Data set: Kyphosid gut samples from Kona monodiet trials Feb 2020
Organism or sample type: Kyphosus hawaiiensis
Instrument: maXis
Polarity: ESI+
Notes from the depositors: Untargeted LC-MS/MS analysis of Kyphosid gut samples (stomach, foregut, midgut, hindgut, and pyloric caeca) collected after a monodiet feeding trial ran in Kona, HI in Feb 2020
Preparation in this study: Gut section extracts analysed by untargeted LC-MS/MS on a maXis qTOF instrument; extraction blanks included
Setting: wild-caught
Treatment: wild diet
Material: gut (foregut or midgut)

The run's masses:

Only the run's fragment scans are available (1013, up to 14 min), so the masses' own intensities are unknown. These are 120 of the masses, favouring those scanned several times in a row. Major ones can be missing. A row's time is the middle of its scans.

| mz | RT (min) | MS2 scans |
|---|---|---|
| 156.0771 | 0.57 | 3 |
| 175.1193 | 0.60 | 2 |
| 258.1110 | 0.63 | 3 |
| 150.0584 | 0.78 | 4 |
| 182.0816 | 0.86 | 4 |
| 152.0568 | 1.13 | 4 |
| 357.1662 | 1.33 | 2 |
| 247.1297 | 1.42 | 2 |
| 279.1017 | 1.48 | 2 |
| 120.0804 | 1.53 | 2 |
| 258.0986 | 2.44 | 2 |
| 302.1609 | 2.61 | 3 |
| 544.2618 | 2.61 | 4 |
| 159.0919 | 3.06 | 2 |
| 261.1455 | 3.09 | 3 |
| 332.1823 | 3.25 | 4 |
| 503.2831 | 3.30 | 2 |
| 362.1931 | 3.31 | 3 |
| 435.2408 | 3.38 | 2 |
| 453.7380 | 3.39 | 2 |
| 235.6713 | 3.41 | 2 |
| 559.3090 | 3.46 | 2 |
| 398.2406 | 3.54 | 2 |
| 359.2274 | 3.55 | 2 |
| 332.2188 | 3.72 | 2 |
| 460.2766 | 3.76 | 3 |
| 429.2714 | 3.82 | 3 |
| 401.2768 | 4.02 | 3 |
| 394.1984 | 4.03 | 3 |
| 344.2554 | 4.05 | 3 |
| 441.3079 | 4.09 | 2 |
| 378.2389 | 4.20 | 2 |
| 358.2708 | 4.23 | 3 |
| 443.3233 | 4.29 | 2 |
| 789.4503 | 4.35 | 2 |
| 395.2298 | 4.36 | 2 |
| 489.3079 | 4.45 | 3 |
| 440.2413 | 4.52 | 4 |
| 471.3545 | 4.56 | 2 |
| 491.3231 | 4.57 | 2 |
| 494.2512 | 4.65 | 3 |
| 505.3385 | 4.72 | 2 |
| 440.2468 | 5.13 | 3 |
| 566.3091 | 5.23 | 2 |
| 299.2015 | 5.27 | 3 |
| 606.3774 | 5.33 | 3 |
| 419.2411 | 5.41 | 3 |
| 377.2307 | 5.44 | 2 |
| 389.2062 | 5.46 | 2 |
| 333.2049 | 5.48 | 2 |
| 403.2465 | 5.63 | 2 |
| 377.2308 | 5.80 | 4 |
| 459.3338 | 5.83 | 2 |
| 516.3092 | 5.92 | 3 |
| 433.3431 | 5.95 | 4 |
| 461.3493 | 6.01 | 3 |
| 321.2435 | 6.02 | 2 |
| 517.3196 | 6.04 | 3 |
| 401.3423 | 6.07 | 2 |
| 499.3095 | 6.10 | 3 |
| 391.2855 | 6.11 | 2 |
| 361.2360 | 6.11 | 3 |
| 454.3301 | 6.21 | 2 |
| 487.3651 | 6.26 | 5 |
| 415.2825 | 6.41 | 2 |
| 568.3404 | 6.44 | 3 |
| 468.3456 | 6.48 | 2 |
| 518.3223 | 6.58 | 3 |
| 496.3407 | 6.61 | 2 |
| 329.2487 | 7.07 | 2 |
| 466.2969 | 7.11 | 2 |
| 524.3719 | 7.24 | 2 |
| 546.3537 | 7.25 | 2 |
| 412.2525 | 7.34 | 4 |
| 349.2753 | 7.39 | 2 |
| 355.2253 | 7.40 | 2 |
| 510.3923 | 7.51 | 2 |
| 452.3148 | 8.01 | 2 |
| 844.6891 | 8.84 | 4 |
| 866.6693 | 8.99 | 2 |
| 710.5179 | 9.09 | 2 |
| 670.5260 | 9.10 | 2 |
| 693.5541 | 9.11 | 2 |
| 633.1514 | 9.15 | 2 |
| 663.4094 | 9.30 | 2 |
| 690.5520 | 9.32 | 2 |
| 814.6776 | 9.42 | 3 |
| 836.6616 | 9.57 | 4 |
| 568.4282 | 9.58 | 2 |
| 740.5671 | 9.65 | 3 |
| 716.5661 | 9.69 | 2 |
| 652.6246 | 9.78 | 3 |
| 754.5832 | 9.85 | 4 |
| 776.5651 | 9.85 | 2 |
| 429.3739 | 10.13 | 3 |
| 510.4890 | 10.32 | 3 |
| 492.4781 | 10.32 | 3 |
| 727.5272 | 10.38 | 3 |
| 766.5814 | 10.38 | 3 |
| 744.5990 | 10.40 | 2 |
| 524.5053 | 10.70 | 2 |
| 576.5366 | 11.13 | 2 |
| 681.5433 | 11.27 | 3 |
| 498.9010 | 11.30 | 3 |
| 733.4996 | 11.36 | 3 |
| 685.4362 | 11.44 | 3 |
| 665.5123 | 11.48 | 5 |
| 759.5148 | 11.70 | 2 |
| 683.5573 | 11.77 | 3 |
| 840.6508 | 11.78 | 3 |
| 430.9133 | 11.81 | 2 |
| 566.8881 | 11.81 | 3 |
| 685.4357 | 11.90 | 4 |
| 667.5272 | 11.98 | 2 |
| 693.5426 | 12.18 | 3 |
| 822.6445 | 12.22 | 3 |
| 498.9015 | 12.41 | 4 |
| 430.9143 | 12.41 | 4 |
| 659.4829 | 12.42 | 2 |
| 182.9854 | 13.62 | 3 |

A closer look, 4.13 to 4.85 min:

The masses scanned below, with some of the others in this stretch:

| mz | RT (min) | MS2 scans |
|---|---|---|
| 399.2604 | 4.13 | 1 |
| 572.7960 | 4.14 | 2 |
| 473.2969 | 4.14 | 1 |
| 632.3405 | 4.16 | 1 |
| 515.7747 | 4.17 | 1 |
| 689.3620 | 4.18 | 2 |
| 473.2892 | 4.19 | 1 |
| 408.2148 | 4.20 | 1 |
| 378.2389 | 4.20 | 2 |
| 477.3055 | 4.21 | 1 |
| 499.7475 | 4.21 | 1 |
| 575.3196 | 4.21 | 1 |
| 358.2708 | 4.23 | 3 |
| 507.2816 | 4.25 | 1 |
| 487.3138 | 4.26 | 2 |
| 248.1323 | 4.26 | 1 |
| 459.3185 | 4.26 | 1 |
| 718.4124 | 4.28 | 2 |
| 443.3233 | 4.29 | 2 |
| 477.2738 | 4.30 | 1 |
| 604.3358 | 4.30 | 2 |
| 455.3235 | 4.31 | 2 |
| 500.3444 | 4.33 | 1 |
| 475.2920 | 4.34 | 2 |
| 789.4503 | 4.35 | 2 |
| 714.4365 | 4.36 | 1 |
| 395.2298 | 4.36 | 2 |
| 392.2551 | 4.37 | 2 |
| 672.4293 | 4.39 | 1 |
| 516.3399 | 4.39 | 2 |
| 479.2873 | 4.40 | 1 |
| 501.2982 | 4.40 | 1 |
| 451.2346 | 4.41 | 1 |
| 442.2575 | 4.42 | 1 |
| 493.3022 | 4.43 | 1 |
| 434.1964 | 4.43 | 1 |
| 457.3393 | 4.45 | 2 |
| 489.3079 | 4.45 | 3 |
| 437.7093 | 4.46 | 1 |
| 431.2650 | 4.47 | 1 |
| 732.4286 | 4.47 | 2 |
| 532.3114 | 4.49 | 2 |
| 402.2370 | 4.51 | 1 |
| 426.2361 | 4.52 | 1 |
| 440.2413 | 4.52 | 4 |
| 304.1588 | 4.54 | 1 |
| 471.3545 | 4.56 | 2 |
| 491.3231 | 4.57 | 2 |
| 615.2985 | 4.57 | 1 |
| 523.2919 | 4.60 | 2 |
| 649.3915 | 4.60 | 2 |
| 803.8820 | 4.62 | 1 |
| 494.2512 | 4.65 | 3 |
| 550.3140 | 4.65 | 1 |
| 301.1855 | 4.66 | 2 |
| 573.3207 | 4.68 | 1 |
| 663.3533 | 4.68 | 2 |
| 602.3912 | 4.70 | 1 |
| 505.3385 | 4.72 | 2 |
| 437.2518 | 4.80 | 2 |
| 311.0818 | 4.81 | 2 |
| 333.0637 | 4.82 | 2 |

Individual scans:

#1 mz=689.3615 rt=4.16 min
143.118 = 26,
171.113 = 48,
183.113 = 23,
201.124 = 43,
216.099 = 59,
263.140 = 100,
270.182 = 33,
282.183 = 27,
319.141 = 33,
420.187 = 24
Ion formula probably C32H49N8O9+.
Fragment ions: 420.187 C19H26N5O6+ | 270.182 C13H24N3O3+ | 263.140 C14H19N2O3+ | 216.099 C9H10N7+ | 183.113 C9H15N2O2+ | 171.113 C8H15N2O2+ | 143.118 C7H15N2O+

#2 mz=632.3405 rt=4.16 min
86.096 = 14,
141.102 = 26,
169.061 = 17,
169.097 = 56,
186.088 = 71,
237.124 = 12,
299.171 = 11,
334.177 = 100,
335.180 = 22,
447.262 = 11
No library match. No confident formula. Small ions: 169.097 C8H13N2O2+, 169.061 C7H9N2O3+, 141.102 C7H13N2O+, 86.096 C5H12N+.

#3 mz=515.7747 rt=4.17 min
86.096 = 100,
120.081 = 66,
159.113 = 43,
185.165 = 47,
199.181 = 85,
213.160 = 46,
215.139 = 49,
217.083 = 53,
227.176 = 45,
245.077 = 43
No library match. No confident formula. Small ions: 159.113 C7H15N2O2+, 120.081 C8H10N+, 86.096 C5H12N+. Possible markers: 120.081 (phenylalanine immonium), 86.096 (leucine or isoleucine immonium).

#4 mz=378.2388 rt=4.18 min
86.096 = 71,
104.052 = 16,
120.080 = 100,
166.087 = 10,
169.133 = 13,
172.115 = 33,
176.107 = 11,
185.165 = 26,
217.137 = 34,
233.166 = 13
Tentatively Val-Leu-Phe, CC(C)CC(NC(=O)C(N)C(C)C)C(=O)NC(Cc1ccccc1)C(=O)O or a related isomer (C20H31N3O4, [M+H]+).
Fragment ions: 185.165 C10H21N2O+ (loss of C10H11NO3) | 176.107 C11H14NO+ | 169.133 C9H17N2O+ | 166.087 C9H12NO2+ | 120.080 C8H10N+ | 86.096 C5H12N+

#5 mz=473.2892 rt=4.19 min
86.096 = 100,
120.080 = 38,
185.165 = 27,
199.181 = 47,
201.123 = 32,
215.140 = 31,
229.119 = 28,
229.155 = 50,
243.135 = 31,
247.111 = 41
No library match. No confident formula. Small ions: 120.080 C8H10N+, 86.096 C5H12N+. Possible markers: 120.080 (phenylalanine immonium), 86.096 (leucine or isoleucine immonium).

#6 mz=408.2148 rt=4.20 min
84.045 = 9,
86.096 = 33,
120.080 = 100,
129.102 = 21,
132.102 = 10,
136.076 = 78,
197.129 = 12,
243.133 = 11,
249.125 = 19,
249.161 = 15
Ion C20H30N3O6+, likely [M+H]+ of C20H29N3O6; structure open.
Fragment ions: 243.133 C11H19N2O4+ (loss of C9H11NO2) | 197.129 C10H17N2O2+ | 136.076 C8H10NO+ | 132.102 C6H14NO2+ | 129.102 C6H13N2O+ | 120.080 C8H10N+ | 86.096 C5H12N+ | 84.045 C4H6NO+

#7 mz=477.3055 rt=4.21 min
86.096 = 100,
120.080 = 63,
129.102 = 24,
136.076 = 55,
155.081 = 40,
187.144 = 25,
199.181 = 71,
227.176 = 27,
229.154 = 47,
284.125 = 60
Ion C23H42N4NaO5+, likely [M+Na]+ of C23H42N4O5; structure open. This ion alone may not settle the call.
Fragment ions: 229.154 C11H21N2O3+ | 227.176 C12H23N2O2+ | 199.181 C11H23N2O+ | 187.144 C9H19N2O2+ | 155.081 C7H11N2O2+ | 136.076 C8H10NO+ | 129.102 C6H13N2O+ | 120.080 C8H10N+ | 86.096 C5H12N+

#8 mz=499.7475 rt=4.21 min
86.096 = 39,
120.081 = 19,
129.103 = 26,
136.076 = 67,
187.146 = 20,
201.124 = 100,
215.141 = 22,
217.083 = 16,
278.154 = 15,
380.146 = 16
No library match. No confident formula. Small ions: 136.076 C8H10NO+, 129.103 C6H13N2O+, 120.081 C8H10N+, 86.096 C5H12N+. Possible markers: 136.076 (tyrosine immonium), 120.081 (phenylalanine immonium), 86.096 (leucine or isoleucine immonium).

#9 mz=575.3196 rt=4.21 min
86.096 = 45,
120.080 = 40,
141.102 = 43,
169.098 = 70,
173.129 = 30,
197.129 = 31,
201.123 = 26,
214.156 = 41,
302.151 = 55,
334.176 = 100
Ion formula probably C28H43N6O7+.
Fragment ions: 334.176 C17H24N3O4+ | 201.123 C9H17N2O3+ | 197.129 C10H17N2O2+ | 173.129 C8H17N2O2+ | 169.098 C8H13N2O2+ | 141.102 C7H13N2O+ | 120.080 C8H10N+ | 86.096 C5H12N+

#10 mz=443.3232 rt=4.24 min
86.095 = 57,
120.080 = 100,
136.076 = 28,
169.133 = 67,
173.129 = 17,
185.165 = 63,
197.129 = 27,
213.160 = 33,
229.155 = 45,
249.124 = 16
Ion formula probably C22H43N4O5+.
Fragment ions: 229.155 C11H21N2O3+ | 213.160 C11H21N2O2+ | 197.129 C10H17N2O2+ | 185.165 C10H21N2O+ | 173.129 C8H17N2O2+ | 169.133 C9H17N2O+ | 136.076 C8H10NO+ | 120.080 C8H10N+ | 86.095 C5H12N+

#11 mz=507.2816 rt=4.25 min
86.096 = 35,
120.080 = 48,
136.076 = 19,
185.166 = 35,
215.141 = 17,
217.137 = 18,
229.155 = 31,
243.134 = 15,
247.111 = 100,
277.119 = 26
Ion C25H39N4O7+, likely [M+H]+ of C25H38N4O7; structure open. This scan alone may not settle the call.
Fragment ions: 277.119 C14H17N2O4+ | 247.111 C18H15O+ | 243.134 C11H19N2O4+ | 229.155 C11H21N2O3+ | 215.141 C13H17N3+• | 136.076 C8H10NO+ | 120.080 C8H10N+ | 86.096 C5H12N+

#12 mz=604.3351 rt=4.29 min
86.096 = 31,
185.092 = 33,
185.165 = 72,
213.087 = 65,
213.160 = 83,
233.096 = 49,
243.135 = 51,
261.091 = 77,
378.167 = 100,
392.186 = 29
Ion C27H50N5O8S+, likely [M+H]+ of C27H49N5O8S; structure open.
Fragment ions: 261.091 C18H13O2+ | 213.160 C11H21N2O2+ | 213.087 C9H13N2O4+ | 185.165 C10H21N2O+ | 185.092 C8H13N2O3+ | 86.096 C5H12N+

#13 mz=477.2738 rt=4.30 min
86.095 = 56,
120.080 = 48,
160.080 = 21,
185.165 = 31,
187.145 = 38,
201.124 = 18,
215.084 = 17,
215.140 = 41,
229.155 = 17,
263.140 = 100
Ion formula probably C24H37N4O6+. This scan alone may not settle the call.
Fragment ions: 229.155 C11H21N2O3+ | 215.084 C17H11+ | 201.124 C9H17N2O3+ | 187.145 C9H19N2O2+ | 185.165 C10H21N2O+ | 120.080 C8H10N+ | 86.095 C5H12N+
Ranked candidates for C24H36N4O6 [M+H]+: CC(C)CC(NC(=O)C(Cc1ccccc1)NC(=O)C(N)C(C)O)C(=O)N1CCCC1C(=O)O (in silico) 6% | CCC(C)C(NC(=O)C(Cc1ccccc1)NC(=O)C(N)C(C)O)C(=O)N1CCCC1C(=O)O (in silico) 4% | none of these 90%

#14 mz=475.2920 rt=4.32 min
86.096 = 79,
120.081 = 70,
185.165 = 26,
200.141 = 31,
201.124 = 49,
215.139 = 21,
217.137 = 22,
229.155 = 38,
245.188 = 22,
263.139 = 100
Ion formula probably C25H39N4O5+.
Fragment ions: 263.139 C14H19N2O3+ | 245.188 C15H23N3+• | 229.155 C11H21N2O3+ | 215.139 C10H19N2O3+ | 201.124 C9H17N2O3+ | 185.165 C10H21N2O+ | 120.081 C8H10N+ | 86.096 C5H12N+

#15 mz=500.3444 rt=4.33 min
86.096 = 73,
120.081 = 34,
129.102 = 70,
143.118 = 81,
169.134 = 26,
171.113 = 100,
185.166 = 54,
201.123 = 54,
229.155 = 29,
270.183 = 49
Ion formula probably C24H46N5O6+. This ion alone may not settle the call.
Fragment ions: 229.155 C11H21N2O3+ | 201.123 C9H17N2O3+ | 171.113 C8H15N2O2+ | 169.134 C9H17N2O+ | 143.118 C7H15N2O+ | 129.102 C6H13N2O+ | 120.081 C8H10N+ | 86.096 C5H12N+

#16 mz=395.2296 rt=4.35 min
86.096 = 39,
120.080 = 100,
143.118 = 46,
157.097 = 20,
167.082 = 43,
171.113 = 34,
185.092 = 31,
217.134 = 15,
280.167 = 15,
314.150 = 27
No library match. Ranked ion formulas (unconfirmed): C19H31N4O5+, score 0.22. Small ions: 171.113 C8H15N2O2+, 167.082 C8H11N2O2+, 157.097 C7H13N2O2+, 143.118 C7H15N2O+, 120.080 C8H10N+, 86.096 C5H12N+. Possible markers: 120.080 (phenylalanine immonium), 86.096 (leucine or isoleucine immonium).

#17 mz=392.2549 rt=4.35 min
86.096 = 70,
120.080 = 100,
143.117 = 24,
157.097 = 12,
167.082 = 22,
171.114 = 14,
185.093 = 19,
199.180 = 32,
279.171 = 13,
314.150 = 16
Ion C21H34N3O4+, likely [M+H]+ of C21H33N3O4; structure open.
Fragment ions: 199.180 C11H23N2O+ (loss of C10H11NO3) | 167.082 C8H11N2O2+ | 157.097 C7H13N2O2+ | 143.117 C7H15N2O+ | 120.080 C8H10N+ | 86.096 C5H12N+
Ranked candidates for C21H33N3O4 [M+H]+: Leu-Phe-Leu, CC(C)CC(N)C(=O)NC(Cc1ccccc1)C(=O)NC(CC(C)C)C(=O)O 10% | Leu-Leu-Phe, CC(C)CC(N)C(=O)NC(CC(C)C)C(=O)NC(Cc1ccccc1)C(=O)O 9% | Leu-Phe-Ile, CCC(C)C(NC(=O)C(Cc1ccccc1)NC(=O)C(N)CC(C)C)C(=O)O 4% | Ile-Phe-Leu, CCC(C)C(N)C(=O)NC(Cc1ccccc1)C(=O)NC(CC(C)C)C(=O)O 3% | none of these 74%

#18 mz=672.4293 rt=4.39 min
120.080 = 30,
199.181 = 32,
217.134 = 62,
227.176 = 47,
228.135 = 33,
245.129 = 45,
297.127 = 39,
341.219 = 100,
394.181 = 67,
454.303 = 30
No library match. No confident formula. Small ions: 120.080 C8H10N+. Possible markers: 120.080 (phenylalanine immonium).

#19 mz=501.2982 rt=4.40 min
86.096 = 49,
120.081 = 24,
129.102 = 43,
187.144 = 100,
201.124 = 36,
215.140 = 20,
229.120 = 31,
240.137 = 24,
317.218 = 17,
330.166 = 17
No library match. No confident formula. Small ions: 129.102 C6H13N2O+, 120.081 C8H10N+, 86.096 C5H12N+. Possible markers: 120.081 (phenylalanine immonium), 86.096 (leucine or isoleucine immonium).

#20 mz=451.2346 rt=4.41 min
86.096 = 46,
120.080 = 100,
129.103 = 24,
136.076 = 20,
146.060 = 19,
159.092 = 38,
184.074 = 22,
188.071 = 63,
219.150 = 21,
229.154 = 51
Ion C25H31N4O4+, likely [M+H]+ of C25H30N4O4; structure open.
Fragment ions: 229.154 C11H21N2O3+ | 188.071 C11H10NO2+ | 159.092 C10H11N2+ | 146.060 C9H8NO+ | 136.076 C8H10NO+ | 120.080 C8H10N+ | 86.096 C5H12N+
Ranked candidates for C25H30N4O4 [M+H]+: CC(C)C(NC(=O)C(N)Cc1ccccc1)C(=O)NC(Cc1c[nH]c2ccccc12)C(=O)O 13% | CC(C)C(N)C(=O)NC(Cc1ccccc1)C(=O)NC(Cc1c[nH]c2ccccc12)C(=O)O 9% | none of these 78%

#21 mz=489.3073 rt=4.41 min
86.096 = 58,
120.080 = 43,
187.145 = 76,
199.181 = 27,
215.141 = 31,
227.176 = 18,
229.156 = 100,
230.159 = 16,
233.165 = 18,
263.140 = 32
The ion is C26H41N4O5+. This scan alone may not settle the call.

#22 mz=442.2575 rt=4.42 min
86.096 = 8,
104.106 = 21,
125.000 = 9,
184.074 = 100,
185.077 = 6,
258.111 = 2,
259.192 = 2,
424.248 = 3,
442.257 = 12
Tentatively the lipid LPC 11:0;O (C19H40NO8P, [M+H]+).
Fragment ions: 442.257 precursor | 184.074 C5H15NO4P+ | 125.000 C2H6O4P+ | 104.106 C5H14NO+ | 86.096 C5H12N+

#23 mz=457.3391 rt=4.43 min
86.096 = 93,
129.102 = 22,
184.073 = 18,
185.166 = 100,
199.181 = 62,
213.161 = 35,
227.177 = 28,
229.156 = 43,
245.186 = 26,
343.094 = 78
Ion formula probably C23H45N4O5+.

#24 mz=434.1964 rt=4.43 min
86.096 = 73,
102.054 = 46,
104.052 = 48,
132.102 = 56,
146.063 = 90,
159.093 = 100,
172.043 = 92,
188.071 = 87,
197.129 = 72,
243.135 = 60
Ion formula probably C18H32N3O7S+.
Fragment ions: 188.071 C11H10NO2+ | 172.043 C7H10NO2S+ | 146.063 C6H12NOS+ | 132.102 C6H14NO2+ | 104.052 C4H10NS+ | 102.054 C4H8NO2+ | 86.096 C5H12N+
Ranked candidates for C18H31N3O7S [M+H]+: CSCCC(NC(C)=O)C(=O)NC(CCC(=O)O)C(=O)NC(CC(C)C)C(=O)O (in silico) 5% | CSCCC(NC(C)=O)C(=O)NC(CC(C)C)C(=O)NC(CCC(=O)O)C(=O)O (in silico) 3% | CCC(C)C(NC(=O)C(CCC(=O)O)NC(=O)C(CCSC)NC(C)=O)C(=O)O (in silico) 3% | none of these 89%

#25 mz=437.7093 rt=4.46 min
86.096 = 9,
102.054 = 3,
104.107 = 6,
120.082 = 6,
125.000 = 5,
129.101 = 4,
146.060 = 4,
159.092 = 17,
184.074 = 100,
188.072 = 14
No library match. No confident formula. Small ions: 159.092 C10H11N2+, 104.107 C5H14NO+, 86.096 C5H12N+. Possible markers: 159.092 (tryptophan immonium).

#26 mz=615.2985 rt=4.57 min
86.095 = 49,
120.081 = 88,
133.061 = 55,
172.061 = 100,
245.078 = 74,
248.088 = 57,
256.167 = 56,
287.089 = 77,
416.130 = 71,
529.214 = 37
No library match. No confident formula. Small ions: 120.081 C8H10N+. Possible markers: 120.081 (phenylalanine immonium).

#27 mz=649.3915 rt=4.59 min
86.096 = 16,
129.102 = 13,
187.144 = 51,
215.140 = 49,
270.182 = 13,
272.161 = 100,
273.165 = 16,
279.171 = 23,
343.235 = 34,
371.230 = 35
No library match. No confident formula. Small ions: 129.102 C6H13N2O+, 86.096 C5H12N+. Possible markers: 86.096 (leucine or isoleucine immonium).

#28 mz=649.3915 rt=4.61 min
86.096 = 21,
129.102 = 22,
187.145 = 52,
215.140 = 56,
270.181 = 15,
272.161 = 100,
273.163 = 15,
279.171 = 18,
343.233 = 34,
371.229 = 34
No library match. No confident formula. Small ions: 129.102 C6H13N2O+, 86.096 C5H12N+. Possible markers: 86.096 (leucine or isoleucine immonium).

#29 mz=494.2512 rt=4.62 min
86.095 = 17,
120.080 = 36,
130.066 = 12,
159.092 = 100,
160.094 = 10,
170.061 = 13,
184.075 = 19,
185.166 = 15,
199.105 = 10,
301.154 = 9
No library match. No confident formula. Small ions: 159.092 C10H11N2+. Possible markers: 159.092 (tryptophan immonium).

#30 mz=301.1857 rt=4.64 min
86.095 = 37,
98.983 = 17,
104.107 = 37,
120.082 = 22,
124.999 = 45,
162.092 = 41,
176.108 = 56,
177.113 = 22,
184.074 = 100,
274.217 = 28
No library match. No confident formula. Small ions: 104.107 C5H14NO+. Possible markers: 104.107 (choline).

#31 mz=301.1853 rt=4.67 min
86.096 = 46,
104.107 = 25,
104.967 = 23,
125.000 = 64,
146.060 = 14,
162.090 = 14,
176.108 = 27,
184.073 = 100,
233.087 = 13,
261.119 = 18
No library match. No confident formula. Small ions: 104.107 C5H14NO+, 86.096 C5H12N+. Possible markers: 104.107 (choline).

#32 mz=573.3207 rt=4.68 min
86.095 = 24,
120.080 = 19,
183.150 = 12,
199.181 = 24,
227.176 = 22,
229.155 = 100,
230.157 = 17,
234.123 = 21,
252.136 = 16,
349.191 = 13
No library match. No confident formula. Small ions: 120.080 C8H10N+. Possible markers: 120.080 (phenylalanine immonium).

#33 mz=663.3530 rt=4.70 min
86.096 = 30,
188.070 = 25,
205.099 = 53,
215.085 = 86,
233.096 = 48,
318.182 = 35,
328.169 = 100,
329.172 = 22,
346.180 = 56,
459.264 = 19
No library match. No confident formula.

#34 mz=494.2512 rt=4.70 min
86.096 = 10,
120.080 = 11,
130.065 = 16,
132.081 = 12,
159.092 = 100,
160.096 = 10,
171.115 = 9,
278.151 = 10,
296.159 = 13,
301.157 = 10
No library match. No confident formula. Small ions: 132.081 C9H10N+, 130.065 C9H8N+, 86.096 C5H12N+. Possible markers: 130.065 (indole methylene).

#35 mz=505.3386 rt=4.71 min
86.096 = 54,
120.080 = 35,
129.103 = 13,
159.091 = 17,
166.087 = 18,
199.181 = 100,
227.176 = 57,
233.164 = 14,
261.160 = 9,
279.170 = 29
Tentatively CC(C)CC(N)C(=O)NC(CC(C)C)C(=O)NC(CC(C)C)C(=O)NC(Cc1ccccc1)C(=O)O or a related isomer (C27H44N4O5, [M+H]+).
Fragment ions: 279.170 C15H23N2O3+ | 261.160 C15H21N2O2+ | 233.164 C14H21N2O+ | 227.176 C12H23N2O2+ | 199.181 C11H23N2O+ | 166.087 C9H12NO2+ | 159.091 C10H11N2+ | 129.103 C6H13N2O+ | 120.080 C8H10N+ | 86.096 C5H12N+
Ranked candidates for C27H44N4O5 [M+H]+: CC(C)CC(N)C(=O)NC(CC(C)C)C(=O)NC(CC(C)C)C(=O)NC(Cc1ccccc1)C(=O)O 15% | CCC(C)C(N)C(=O)NC(C(=O)NC(C(=O)NC(Cc1ccccc1)C(=O)O)C(C)CC)C(C)CC 6% | none of these 79%

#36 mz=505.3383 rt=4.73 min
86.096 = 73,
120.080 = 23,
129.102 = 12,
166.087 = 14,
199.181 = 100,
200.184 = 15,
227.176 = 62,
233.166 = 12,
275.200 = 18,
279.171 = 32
Tentatively CC(C)CC(N)C(=O)NC(CC(C)C)C(=O)NC(CC(C)C)C(=O)NC(Cc1ccccc1)C(=O)O or a related isomer (C27H44N4O5, [M+H]+).
Fragment ions: 275.200 C18H27O2+ | 233.166 C14H21N2O+ | 227.176 C12H23N2O2+ | 199.181 C11H23N2O+ | 129.102 C6H13N2O+ | 120.080 C8H10N+ | 86.096 C5H12N+
Ranked candidates for C27H44N4O5 [M+H]+: CC(C)CC(N)C(=O)NC(CC(C)C)C(=O)NC(CC(C)C)C(=O)NC(Cc1ccccc1)C(=O)O 15% | CCC(C)C(N)C(=O)NC(C(=O)NC(C(=O)NC(Cc1ccccc1)C(=O)O)C(C)CC)C(C)CC 6% | none of these 79%

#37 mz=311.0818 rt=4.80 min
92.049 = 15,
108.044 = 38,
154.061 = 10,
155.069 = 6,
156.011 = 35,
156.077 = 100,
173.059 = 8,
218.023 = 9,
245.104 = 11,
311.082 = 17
Likely Sulfadimethoxine, COc1cc(NS(=O)(=O)c2ccc(N)cc2)nc(OC)n1 (C12H14N4O4S, [M+H]+).
Fragment ions: 311.082 precursor | 245.104 C12H13N4O2+ (loss of H2O2S) | 218.023 C6H8N3O4S+ (*S(=O)(=O)Nc1cc(OC)nc(OC)n1) | 156.077 C6H10N3O2+ (*Nc1cc(OC)nc(OC)n1) | 156.011 C6H6NO2S+ (*S(=O)(=O)c1ccc(N)cc1) | 154.061 C6H8N3O2+ (*Nc1cc(OC)nc(OC)n1) | 108.044 C6H6NO+ | 92.049 C6H6N+ (*c1ccc(N)cc1)
Ranked candidates for C12H14N4O4S [M+H]+: Sulfadimethoxine, COc1cc(NS(=O)(=O)c2ccc(N)cc2)nc(OC)n1 79% | sulphamoprine, COc1cc(OC)nc(NS(=O)(=O)c2ccc(N)cc2)n1 9% | Sulfadoxine, COc1ncnc(NS(=O)(=O)c2ccc(N)cc2)c1OC 5% | none of these 7%

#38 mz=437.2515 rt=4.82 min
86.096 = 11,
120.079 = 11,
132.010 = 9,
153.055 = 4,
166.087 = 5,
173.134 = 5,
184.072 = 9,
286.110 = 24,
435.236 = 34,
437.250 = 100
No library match. No confident formula. Small ions: 86.096 C5H12N+.

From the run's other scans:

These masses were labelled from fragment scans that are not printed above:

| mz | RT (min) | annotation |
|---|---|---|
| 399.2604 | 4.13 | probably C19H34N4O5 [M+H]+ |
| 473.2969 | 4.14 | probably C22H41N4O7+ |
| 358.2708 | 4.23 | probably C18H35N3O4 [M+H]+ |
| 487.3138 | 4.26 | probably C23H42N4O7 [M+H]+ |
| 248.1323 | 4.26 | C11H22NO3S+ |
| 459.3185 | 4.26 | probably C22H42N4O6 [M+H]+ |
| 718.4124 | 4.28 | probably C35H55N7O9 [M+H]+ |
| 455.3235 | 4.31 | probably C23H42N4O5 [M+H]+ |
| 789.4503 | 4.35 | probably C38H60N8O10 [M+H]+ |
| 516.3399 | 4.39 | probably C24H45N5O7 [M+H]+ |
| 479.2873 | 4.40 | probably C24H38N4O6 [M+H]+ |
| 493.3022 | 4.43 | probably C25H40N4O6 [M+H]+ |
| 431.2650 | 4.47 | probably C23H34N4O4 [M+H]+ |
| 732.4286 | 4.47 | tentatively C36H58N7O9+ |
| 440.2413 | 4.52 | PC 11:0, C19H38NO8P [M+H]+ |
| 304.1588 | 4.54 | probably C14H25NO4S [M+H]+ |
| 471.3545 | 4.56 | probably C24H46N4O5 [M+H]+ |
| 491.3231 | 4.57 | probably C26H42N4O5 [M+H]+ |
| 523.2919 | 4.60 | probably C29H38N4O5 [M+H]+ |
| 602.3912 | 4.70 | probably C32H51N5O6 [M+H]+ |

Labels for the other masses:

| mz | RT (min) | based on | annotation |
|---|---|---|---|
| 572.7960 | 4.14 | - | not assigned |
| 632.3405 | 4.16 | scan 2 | not assigned |
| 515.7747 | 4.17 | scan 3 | not assigned |
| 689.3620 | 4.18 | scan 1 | tentatively C32H49N8O9+ |
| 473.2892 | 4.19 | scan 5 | not assigned |
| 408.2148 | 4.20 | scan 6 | probably C20H29N3O6 [M+H]+ |
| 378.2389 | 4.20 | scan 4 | tentatively Val-Leu-Phe or an isomer, C20H31N3O4 [M+H]+ |
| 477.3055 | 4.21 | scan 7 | probably C23H42N4O5 [M+Na]+ |
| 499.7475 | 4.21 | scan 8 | not assigned |
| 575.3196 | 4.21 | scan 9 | tentatively C28H43N6O7+ |
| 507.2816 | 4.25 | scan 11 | probably C25H38N4O7 [M+H]+ |
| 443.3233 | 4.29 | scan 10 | tentatively C22H43N4O5+ |
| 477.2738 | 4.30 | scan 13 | tentatively C24H37N4O6+ |
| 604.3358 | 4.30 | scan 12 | probably C27H49N5O8S [M+H]+ |
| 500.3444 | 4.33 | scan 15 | tentatively C24H46N5O6+ |
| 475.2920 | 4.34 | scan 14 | tentatively C25H39N4O5+ |
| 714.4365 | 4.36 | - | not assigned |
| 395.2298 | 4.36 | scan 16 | not assigned |
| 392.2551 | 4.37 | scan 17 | probably C21H33N3O4 [M+H]+ |
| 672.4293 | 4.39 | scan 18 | not assigned |
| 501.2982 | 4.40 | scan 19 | not assigned |
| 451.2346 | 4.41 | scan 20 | probably C25H30N4O4 [M+H]+ |
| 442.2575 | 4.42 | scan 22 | tentatively LPC 11:0;O, C19H40NO8P [M+H]+ |
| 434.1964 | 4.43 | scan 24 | tentatively C18H32N3O7S+ |
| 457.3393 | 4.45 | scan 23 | tentatively C23H45N4O5+ |
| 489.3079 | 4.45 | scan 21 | probably C26H41N4O5+ |
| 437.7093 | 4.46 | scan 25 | not assigned |
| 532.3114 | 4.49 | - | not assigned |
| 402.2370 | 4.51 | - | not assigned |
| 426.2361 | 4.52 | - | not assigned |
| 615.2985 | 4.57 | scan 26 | not assigned |
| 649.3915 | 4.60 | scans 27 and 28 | not assigned |
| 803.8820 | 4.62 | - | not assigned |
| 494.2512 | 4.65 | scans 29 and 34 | not assigned |
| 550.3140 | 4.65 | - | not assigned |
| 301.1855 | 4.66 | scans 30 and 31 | not assigned |
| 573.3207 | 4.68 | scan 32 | not assigned |
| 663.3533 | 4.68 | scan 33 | not assigned |
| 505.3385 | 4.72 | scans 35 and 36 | tentatively CC(C)CC(N)C(=O)NC(CC(C)C)C(=O)NC(CC(C)C)C(=O)NC(Cc1ccccc1)C(=O)O or an isomer, C27H44N4O5 [M+H]+ |
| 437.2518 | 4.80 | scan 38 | not assigned |
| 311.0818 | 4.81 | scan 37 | likely Sulfadimethoxine, C12H14N4O4S [M+H]+, often an added standard |
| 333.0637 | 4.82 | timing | probably [M+Na]+ of the molecule that gives 311.0818 (likely Sulfadimethoxine), often an added standard |

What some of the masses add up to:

- At 4.81 min, 2 masses probably come from one molecule, likely Sulfadimethoxine (C12H14N4O4S), often an added standard: 311.0818 [M+H]+ and 333.0637 [M+Na]+.